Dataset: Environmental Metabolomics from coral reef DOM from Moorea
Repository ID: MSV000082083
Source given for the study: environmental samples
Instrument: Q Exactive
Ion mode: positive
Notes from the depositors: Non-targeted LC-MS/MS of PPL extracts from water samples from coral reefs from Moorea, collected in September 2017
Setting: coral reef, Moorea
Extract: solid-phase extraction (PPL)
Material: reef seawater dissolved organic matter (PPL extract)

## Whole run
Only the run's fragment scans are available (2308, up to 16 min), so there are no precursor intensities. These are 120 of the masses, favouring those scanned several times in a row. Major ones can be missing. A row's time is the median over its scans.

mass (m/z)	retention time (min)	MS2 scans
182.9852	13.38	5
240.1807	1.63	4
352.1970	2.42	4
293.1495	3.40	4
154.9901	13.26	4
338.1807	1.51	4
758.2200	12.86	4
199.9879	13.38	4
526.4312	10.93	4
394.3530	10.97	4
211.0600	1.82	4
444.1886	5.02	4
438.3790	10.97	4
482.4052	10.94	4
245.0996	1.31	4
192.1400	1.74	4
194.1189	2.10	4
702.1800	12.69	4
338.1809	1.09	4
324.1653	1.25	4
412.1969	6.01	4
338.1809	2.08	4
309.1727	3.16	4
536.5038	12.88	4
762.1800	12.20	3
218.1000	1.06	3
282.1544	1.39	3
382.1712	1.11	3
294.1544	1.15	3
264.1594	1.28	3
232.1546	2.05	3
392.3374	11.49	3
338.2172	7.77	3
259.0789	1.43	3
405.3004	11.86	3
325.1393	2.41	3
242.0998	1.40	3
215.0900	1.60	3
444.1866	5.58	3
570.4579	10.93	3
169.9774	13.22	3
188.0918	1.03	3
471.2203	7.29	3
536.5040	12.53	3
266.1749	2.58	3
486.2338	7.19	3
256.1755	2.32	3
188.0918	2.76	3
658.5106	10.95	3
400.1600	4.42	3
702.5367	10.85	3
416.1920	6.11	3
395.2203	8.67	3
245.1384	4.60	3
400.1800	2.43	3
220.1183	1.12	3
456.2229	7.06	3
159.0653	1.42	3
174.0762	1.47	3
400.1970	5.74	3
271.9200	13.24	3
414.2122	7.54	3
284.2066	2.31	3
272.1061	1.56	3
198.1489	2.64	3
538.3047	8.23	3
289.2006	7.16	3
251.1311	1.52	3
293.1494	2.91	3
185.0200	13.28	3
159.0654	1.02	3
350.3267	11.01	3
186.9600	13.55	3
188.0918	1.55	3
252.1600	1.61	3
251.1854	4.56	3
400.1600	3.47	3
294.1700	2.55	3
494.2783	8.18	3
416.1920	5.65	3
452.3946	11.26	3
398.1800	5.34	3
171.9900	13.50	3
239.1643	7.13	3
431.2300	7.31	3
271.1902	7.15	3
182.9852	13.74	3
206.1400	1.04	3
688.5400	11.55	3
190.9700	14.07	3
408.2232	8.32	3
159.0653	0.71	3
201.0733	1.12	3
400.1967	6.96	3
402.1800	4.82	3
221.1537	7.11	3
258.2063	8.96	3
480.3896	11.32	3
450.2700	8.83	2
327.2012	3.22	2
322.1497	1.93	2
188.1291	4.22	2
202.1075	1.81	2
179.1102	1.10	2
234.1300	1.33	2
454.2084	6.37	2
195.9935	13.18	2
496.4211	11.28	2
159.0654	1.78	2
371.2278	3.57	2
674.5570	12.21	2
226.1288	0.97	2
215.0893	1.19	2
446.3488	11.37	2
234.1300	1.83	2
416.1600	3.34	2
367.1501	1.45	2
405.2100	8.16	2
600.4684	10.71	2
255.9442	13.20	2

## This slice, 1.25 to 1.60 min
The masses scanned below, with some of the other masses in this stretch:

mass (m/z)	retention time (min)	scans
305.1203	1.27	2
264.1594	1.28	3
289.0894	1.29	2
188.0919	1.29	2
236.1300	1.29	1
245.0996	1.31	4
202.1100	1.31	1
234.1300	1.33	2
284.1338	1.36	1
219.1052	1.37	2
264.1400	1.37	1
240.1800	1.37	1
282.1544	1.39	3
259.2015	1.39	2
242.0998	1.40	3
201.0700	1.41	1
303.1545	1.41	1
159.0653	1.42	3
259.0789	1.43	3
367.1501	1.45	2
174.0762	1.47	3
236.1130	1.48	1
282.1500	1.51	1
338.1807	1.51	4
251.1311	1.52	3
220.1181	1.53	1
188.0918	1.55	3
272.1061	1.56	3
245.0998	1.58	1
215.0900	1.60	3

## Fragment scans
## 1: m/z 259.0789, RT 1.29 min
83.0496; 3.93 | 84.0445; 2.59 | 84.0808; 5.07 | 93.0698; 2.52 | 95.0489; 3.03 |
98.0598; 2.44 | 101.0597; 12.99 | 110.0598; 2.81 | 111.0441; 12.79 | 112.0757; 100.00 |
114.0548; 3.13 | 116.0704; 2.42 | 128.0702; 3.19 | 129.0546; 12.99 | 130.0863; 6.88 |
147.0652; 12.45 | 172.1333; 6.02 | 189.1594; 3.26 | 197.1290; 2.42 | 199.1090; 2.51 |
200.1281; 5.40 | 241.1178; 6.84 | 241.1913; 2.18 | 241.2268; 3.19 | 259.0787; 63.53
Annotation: Ion formula probably C9H16NaO7+. This ion alone may not settle the call.

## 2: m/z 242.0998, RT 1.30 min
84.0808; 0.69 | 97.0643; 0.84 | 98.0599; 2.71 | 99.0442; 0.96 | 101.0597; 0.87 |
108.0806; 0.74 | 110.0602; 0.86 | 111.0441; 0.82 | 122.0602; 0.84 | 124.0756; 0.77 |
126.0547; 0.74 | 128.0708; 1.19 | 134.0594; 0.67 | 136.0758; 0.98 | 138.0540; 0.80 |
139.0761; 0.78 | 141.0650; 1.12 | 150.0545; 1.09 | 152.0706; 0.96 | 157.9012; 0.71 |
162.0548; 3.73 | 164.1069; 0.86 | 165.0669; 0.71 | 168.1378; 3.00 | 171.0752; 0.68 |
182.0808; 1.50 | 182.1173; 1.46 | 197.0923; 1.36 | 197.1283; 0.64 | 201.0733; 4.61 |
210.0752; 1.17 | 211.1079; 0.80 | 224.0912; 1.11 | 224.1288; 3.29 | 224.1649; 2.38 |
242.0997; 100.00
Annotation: Ion formula probably C9H17NNaO5+.
Peak formulas, by exact mass:
  84.0808 C5H10N+
  97.0643 C6H9O+
  98.0599 C5H8NO+
  99.0442 C5H7O2+
  101.0597 C5H9O2+
  108.0806 C7H10N+
  110.0602 C6H8NO+
  111.0441 C6H7O2+
  122.0602 C7H8NO+
  124.0756 C7H10NO+
  126.0547 C6H8NO2+
  128.0708 C6H10NO2+
  134.0594 C8H8NO+
  136.0758 C8H10NO+
  139.0761 C8H11O2+
  150.0545 C8H8NO2+
  152.0706 C8H10NO2+
  182.0808 C9H12NO3+
  201.0733 C7H14NaO5+
  242.0997 C9H17NNaO5+ precursor

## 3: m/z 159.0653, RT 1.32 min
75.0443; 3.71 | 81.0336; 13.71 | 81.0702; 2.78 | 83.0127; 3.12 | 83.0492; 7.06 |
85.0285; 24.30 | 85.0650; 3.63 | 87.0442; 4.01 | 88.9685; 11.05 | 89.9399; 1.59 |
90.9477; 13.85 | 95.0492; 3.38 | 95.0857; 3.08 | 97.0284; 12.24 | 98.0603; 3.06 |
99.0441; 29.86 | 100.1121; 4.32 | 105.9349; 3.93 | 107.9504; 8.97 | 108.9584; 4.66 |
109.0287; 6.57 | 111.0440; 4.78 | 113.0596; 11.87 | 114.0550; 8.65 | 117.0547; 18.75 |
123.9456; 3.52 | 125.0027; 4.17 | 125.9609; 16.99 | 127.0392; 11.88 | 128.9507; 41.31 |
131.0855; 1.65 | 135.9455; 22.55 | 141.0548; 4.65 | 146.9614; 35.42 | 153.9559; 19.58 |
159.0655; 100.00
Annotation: C7H11O4+; most likely C7H10O4 as [M+H]+. No structure assigned.

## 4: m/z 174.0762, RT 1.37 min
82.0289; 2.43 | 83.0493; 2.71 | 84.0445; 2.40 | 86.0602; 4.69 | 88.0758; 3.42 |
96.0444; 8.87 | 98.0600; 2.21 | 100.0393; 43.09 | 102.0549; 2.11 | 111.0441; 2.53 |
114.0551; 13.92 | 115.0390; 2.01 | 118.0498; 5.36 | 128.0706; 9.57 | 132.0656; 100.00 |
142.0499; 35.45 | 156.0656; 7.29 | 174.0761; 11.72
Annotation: C7H12NO4+; most likely C7H11NO4 as [M+H]+. No structure assigned.
Peak formulas, by exact mass:
  86.0602 C4H8NO+
  96.0444 C5H6NO+
  100.0393 C4H6NO2+
  114.0551 C5H8NO2+
  118.0498 C4H8NO3+
  128.0706 C6H10NO2+
  132.0656 C5H10NO3+
  142.0499 C6H8NO3+
  156.0656 C7H10NO3+
  174.0761 C7H12NO4+ precursor

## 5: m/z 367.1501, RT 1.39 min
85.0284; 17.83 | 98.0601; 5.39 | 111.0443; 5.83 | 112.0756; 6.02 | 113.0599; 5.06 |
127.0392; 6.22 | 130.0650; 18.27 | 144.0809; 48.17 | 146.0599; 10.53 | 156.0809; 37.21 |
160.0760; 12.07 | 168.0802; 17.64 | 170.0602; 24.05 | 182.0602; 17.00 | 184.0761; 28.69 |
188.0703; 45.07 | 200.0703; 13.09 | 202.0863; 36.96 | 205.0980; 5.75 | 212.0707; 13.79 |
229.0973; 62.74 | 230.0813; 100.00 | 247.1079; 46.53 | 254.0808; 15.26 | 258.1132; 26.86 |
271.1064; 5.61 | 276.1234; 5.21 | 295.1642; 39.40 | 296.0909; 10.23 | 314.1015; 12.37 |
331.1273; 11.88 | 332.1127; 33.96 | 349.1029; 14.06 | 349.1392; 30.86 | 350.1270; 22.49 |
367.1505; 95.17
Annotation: [M+H]+ of C17H22N2O7; best candidate, uncertain: Tryptophan 2-C-mannoside, NC(Cc1c(C2OC(CO)C(O)C(O)C2O)[nH]c2ccccc12)C(=O)O.
Peak formulas, by exact mass:
  85.0284 C4H5O2+
  98.0601 C5H8NO+
  111.0443 C6H7O2+
  112.0756 C6H10NO+
  113.0599 C6H9O2+
  127.0392 C6H7O3+
  130.0650 C9H8N+
  144.0809 C10H10N+
  146.0599 C9H8NO+
  156.0809 C11H10N+
  160.0760 C10H10NO+
  168.0802 C12H10N+
  170.0602 C11H8NO+
  182.0602 C12H8NO+
  184.0761 C12H10NO+
  188.0703 C11H10NO2+
  200.0703 C12H10NO2+
  202.0863 C12H12NO2+
  205.0980 C11H13N2O2+
  229.0973 C13H13N2O2+
  230.0813 C13H12NO3+
  247.1079 C13H15N2O3+
  254.0808 C15H12NO3+
  258.1132 C15H16NO3+
  276.1234 C15H18NO4+
  295.1642 C15H23N2O4+
  296.0909 C17H14NO4+
  314.1015 C17H16NO5+
  332.1127 C17H18NO6+
  349.1392 C17H21N2O6+
  367.1505 C17H23N2O7+ precursor
Chance of each structure for C17H22N2O7 [M+H]+:
  Tryptophan 2-C-mannoside, NC(Cc1c(C2OC(CO)C(O)C(O)C2O)[nH]c2ccccc12)C(=O)O (57%)
  O=C(O)C1Cc2c([nH]c3ccccc23)C(C(O)C(O)C(O)C(O)CO)N1 (10%)
  1-beta-D-Glucopyranosyl-L-tryptophan, NC(Cc1cn(C2OC(CO)C(O)C(O)C2O)c2ccccc12)C(=O)O (6%)
  none of these (27%)

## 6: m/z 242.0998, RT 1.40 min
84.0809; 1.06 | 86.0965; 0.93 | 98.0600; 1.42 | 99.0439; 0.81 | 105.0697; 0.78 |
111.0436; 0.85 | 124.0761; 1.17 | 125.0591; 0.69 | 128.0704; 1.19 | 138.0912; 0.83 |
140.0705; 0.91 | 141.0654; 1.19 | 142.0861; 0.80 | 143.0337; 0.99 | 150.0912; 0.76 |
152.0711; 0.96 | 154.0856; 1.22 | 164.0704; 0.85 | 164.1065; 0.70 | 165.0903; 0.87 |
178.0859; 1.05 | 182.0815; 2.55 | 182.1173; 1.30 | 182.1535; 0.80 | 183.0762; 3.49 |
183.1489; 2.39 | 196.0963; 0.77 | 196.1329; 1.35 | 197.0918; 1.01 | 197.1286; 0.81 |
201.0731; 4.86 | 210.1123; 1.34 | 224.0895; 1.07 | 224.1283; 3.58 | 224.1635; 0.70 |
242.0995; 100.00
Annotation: Ion formula probably C9H17NNaO5+. A better scan would help confirm this.
Peak formulas, by exact mass:
  84.0809 C5H10N+
  86.0965 C5H12N+
  98.0600 C5H8NO+
  99.0439 C5H7O2+
  105.0697 C8H9+
  111.0436 C6H7O2+
  124.0761 C7H10NO+
  125.0591 C7H9O2+
  128.0704 C6H10NO2+
  138.0912 C8H12NO+
  140.0705 C7H10NO2+
  142.0861 C7H12NO2+
  143.0337 C6H7O4+
  150.0912 C9H12NO+
  152.0711 C8H10NO2+
  154.0856 C8H12NO2+
  164.0704 C9H10NO2+
  182.0815 C9H12NO3+
  201.0731 C7H14NaO5+
  224.0895 C9H15NNaO4+
  242.0995 C9H17NNaO5+ precursor

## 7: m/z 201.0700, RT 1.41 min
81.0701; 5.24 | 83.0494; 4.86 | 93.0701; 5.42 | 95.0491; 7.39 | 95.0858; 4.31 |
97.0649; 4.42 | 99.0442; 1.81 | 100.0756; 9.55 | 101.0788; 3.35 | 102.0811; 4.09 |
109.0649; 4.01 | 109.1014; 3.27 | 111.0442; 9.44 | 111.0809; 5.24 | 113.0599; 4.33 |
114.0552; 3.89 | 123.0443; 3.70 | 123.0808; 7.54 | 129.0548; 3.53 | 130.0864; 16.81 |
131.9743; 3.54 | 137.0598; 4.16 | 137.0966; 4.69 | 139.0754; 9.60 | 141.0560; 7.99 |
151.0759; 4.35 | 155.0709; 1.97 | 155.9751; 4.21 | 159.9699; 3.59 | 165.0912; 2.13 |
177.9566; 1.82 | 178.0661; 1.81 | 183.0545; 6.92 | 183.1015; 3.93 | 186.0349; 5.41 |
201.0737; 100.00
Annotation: By mass alone: 151.0759 C9H11O2+, 137.0966 C9H13O+, 123.0808 C8H11O+, 123.0443 C7H7O2+, 114.0552 C5H8NO2+, 113.0599 C6H9O2+, 111.0809 C7H11O+, 111.0442 C6H7O2+, 109.1014 C8H13+, 109.0649 C7H9O+, 100.0756 C5H10NO+, 99.0442 C5H7O2+, 97.0649 C6H9O+, 95.0858 C7H11+, 95.0491 C6H7O+, 93.0701 C7H9+, 83.0494 C5H7O+, 81.0701 C6H9+. Tentative formulas, best first: C8H13N2O2S+ 0.09. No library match.

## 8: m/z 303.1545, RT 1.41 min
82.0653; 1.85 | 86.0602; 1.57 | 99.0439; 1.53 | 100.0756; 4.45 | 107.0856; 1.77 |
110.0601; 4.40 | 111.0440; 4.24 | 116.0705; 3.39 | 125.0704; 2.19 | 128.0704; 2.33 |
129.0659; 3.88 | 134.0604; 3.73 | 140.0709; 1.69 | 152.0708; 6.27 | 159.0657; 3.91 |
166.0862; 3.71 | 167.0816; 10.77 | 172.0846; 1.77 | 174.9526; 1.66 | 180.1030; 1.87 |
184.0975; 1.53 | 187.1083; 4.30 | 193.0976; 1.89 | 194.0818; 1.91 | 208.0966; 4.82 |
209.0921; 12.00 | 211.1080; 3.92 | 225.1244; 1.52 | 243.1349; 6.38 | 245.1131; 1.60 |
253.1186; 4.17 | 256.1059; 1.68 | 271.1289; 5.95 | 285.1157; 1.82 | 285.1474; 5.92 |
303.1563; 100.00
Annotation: Ion formula probably C13H23N2O6+.
Peak formulas, by exact mass:
  82.0653 C5H8N+
  86.0602 C4H8NO+
  99.0439 C5H7O2+
  100.0756 C5H10NO+
  107.0856 C8H11+
  110.0601 C6H8NO+
  111.0440 C6H7O2+
  116.0705 C5H10NO2+
  125.0704 C6H9N2O+
  128.0704 C6H10NO2+
  129.0659 C5H9N2O2+
  134.0604 C8H8NO+
  140.0709 C7H10NO2+
  152.0708 C8H10NO2+
  159.0657 C7H11O4+
  166.0862 C9H12NO2+
  167.0816 C8H11N2O2+
  180.1030 C10H14NO2+
  184.0975 C9H14NO3+
  187.1083 C8H15N2O3+
  193.0976 C10H13N2O2+
  194.0818 C10H12NO3+
  208.0966 C11H14NO3+
  209.0921 C10H13N2O3+
  211.1080 C10H15N2O3+
  225.1244 C11H17N2O3+
  243.1349 C11H19N2O4+
  245.1131 C10H17N2O5+
  253.1186 C12H17N2O4+
  256.1059 C11H16N2O5+•
  271.1289 C12H19N2O5+
  303.1563 C13H23N2O6+ precursor

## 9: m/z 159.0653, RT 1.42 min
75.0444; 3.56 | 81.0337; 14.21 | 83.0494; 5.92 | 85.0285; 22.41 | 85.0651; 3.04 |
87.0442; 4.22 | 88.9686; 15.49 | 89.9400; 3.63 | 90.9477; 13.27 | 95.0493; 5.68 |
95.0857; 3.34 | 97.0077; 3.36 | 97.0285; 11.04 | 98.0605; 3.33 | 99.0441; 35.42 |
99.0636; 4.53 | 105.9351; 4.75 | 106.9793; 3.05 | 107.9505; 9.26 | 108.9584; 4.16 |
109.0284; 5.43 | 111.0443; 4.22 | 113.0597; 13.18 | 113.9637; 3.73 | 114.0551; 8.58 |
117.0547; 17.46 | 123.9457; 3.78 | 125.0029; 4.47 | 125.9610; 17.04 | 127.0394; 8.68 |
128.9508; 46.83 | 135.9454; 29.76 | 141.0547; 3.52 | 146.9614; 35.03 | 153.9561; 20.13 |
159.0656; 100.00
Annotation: C7H11O4+; most likely C7H10O4 as [M+H]+. No structure assigned.

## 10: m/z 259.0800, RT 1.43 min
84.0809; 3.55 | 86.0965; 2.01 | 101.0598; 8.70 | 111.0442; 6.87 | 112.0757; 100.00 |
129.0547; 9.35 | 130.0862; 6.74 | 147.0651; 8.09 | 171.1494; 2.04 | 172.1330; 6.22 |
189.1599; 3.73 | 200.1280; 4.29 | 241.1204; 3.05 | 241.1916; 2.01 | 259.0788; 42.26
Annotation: By mass alone: 129.0547 C6H9O3+, 112.0757 C6H10NO+, 111.0442 C6H7O2+, 101.0598 C5H9O2+. Tentative formulas, best first: C10H12N4NaO3+ 0.09. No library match.

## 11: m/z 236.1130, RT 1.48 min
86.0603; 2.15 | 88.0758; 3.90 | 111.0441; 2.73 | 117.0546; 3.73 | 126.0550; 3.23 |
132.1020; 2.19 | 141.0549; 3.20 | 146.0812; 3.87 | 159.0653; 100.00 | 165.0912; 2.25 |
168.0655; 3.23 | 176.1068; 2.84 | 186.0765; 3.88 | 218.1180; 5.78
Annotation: [M+NH4]+ of C9H14O6, probably triacetin, CC(=O)OCC(COC(C)=O)OC(C)=O.
Peak formulas, by exact mass:
  159.0653 C7H11O4+
Chance of each structure for C9H14O6 [M+NH4]+:
  triacetin, CC(=O)OCC(COC(C)=O)OC(C)=O (79%)
  1,1-diacetyloxypropan-2-yl acetate, CC(=O)OC(C)C(OC(C)=O)OC(C)=O (4%)
  none of these (17%)

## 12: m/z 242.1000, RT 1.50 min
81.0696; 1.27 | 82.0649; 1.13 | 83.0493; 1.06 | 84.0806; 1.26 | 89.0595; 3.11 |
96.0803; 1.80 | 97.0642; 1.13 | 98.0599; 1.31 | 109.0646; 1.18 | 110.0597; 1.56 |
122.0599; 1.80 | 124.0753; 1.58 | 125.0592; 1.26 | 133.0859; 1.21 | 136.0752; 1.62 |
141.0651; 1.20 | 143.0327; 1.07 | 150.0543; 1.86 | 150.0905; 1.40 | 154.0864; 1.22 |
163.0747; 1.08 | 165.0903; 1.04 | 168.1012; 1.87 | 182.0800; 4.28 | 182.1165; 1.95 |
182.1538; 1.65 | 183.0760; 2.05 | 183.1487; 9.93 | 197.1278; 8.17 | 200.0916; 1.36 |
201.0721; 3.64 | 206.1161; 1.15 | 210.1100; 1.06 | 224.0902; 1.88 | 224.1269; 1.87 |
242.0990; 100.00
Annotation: Ion formula probably C9H17NNaO5+. A better scan would help confirm this.

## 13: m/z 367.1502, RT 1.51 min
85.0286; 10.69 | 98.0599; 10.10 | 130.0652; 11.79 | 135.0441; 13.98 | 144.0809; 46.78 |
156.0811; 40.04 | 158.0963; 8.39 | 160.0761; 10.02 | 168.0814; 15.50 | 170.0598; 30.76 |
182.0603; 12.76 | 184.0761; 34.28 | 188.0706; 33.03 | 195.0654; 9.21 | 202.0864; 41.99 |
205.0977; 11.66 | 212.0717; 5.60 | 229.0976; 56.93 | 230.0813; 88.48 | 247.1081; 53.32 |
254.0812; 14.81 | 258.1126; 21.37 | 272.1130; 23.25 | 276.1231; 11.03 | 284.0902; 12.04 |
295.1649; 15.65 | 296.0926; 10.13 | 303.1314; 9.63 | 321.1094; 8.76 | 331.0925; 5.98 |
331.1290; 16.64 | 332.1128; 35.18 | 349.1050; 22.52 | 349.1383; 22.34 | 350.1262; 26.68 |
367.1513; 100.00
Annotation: Neutral losses: H2O + NH3 to 332.1128, 2 H2O to 331.1290, C6H10O5 to 205.0977. Tentative formulas, best first: C17H23N2O7+ 0.91. The first would be C17H22N2O7 as [M+H]+. Assuming C17H23N2O7+: fragment formulas: 349.1383 C17H21N2O6+, 332.1128 C17H18NO6+, 331.1290 C17H19N2O5+, 321.1094 C15H17N2O6+, 296.0926 C17H14NO4+, 295.1649 C15H23N2O4+, 276.1231 C15H18NO4+, 272.1130 C12H18NO6+, 258.1126 C15H16NO3+, 254.0812 C15H12NO3+, 247.1081 C13H15N2O3+, 230.0813 C13H12NO3+, 229.0976 C13H13N2O2+, 205.0977 C11H13N2O2+, 202.0864 C12H12NO2+, 195.0654 C10H11O4+, 188.0706 C11H10NO2+, 184.0761 C12H10NO+, 182.0603 C12H8NO+, 170.0598 C11H8NO+, 168.0814 C12H10N+, 160.0761 C10H10NO+, 158.0963 C11H12N+, 156.0811 C11H10N+, 144.0809 C10H10N+, 135.0441 C8H7O2+, 130.0652 C9H8N+, 98.0599 C5H8NO+, 85.0286 C4H5O2+. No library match.

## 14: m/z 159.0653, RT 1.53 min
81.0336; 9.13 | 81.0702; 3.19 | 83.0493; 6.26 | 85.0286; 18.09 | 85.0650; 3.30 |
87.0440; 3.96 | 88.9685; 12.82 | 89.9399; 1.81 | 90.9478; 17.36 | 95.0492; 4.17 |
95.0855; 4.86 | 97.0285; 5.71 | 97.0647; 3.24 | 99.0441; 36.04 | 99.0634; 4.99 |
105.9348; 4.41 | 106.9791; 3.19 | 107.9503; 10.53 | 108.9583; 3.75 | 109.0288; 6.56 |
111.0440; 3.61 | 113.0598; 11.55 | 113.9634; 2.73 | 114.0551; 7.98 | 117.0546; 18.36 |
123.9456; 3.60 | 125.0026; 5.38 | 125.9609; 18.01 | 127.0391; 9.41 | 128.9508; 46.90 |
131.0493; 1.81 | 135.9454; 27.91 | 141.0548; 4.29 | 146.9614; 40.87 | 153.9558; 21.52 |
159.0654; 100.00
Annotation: The ion is C7H11O4+. Possibly formed in the source.

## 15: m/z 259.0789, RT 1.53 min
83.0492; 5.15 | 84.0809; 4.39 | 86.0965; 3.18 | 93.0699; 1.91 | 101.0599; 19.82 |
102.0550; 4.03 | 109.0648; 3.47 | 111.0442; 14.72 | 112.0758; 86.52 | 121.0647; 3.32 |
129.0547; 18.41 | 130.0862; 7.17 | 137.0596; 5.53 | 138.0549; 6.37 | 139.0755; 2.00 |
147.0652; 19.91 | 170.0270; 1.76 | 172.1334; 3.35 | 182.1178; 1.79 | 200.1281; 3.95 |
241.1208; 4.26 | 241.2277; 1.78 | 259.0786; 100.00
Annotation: Ion formula probably C9H16NaO7+. This ion alone may not settle the call.

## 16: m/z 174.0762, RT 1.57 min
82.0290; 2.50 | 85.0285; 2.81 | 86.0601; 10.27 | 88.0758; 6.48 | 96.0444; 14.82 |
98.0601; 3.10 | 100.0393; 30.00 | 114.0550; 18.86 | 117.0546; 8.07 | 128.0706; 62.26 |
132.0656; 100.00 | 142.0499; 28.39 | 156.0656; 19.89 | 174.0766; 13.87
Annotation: C7H12NO4+; most likely C7H11NO4 as [M+H]+. No structure assigned. Likely class: Carboxylic acids and derivatives.
Peak formulas, by exact mass:
  86.0601 C4H8NO+
  88.0758 C4H10NO+
  96.0444 C5H6NO+
  100.0393 C4H6NO2+
  114.0550 C5H8NO2+
  117.0546 C5H9O3+
  128.0706 C6H10NO2+
  132.0656 C5H10NO3+
  142.0499 C6H8NO3+
  156.0656 C7H10NO3+
  174.0766 C7H12NO4+ precursor

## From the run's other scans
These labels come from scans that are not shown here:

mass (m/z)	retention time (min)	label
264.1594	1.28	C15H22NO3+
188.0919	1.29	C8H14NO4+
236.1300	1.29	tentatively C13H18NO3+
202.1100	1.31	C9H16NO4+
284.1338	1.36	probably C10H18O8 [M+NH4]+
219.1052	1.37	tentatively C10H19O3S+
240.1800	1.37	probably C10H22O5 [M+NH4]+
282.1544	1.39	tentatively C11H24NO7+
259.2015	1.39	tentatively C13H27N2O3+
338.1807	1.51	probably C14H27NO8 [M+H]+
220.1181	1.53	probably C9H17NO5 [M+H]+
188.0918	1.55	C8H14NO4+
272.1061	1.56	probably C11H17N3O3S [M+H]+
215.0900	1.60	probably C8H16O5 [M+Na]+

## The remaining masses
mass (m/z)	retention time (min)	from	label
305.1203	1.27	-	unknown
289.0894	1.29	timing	probably [M+Na]+ of the molecule that gives 284.1338 (C10H18O8)
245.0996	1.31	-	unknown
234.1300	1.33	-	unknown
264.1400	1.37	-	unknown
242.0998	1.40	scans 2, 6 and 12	tentatively C9H17NNaO5+
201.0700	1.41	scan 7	unknown
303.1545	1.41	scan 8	tentatively C13H23N2O6+
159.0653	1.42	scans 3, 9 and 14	probably C7H10O4 [M+H]+
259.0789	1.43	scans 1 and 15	tentatively C9H16NaO7+
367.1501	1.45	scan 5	tentatively Tryptophan 2-C-mannoside, C17H22N2O7 [M+H]+
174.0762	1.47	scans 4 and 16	probably C7H11NO4 [M+H]+
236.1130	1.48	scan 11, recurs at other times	likely triacetin, C9H14O6 [M+NH4]+ (perhaps background, or a peak's tail)
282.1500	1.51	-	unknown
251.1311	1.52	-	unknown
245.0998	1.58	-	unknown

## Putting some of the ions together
- At 1.36 min, 2 masses probably come from one molecule, C10H18O8: 284.1338 [M+NH4]+ and 289.0894 [M+Na]+.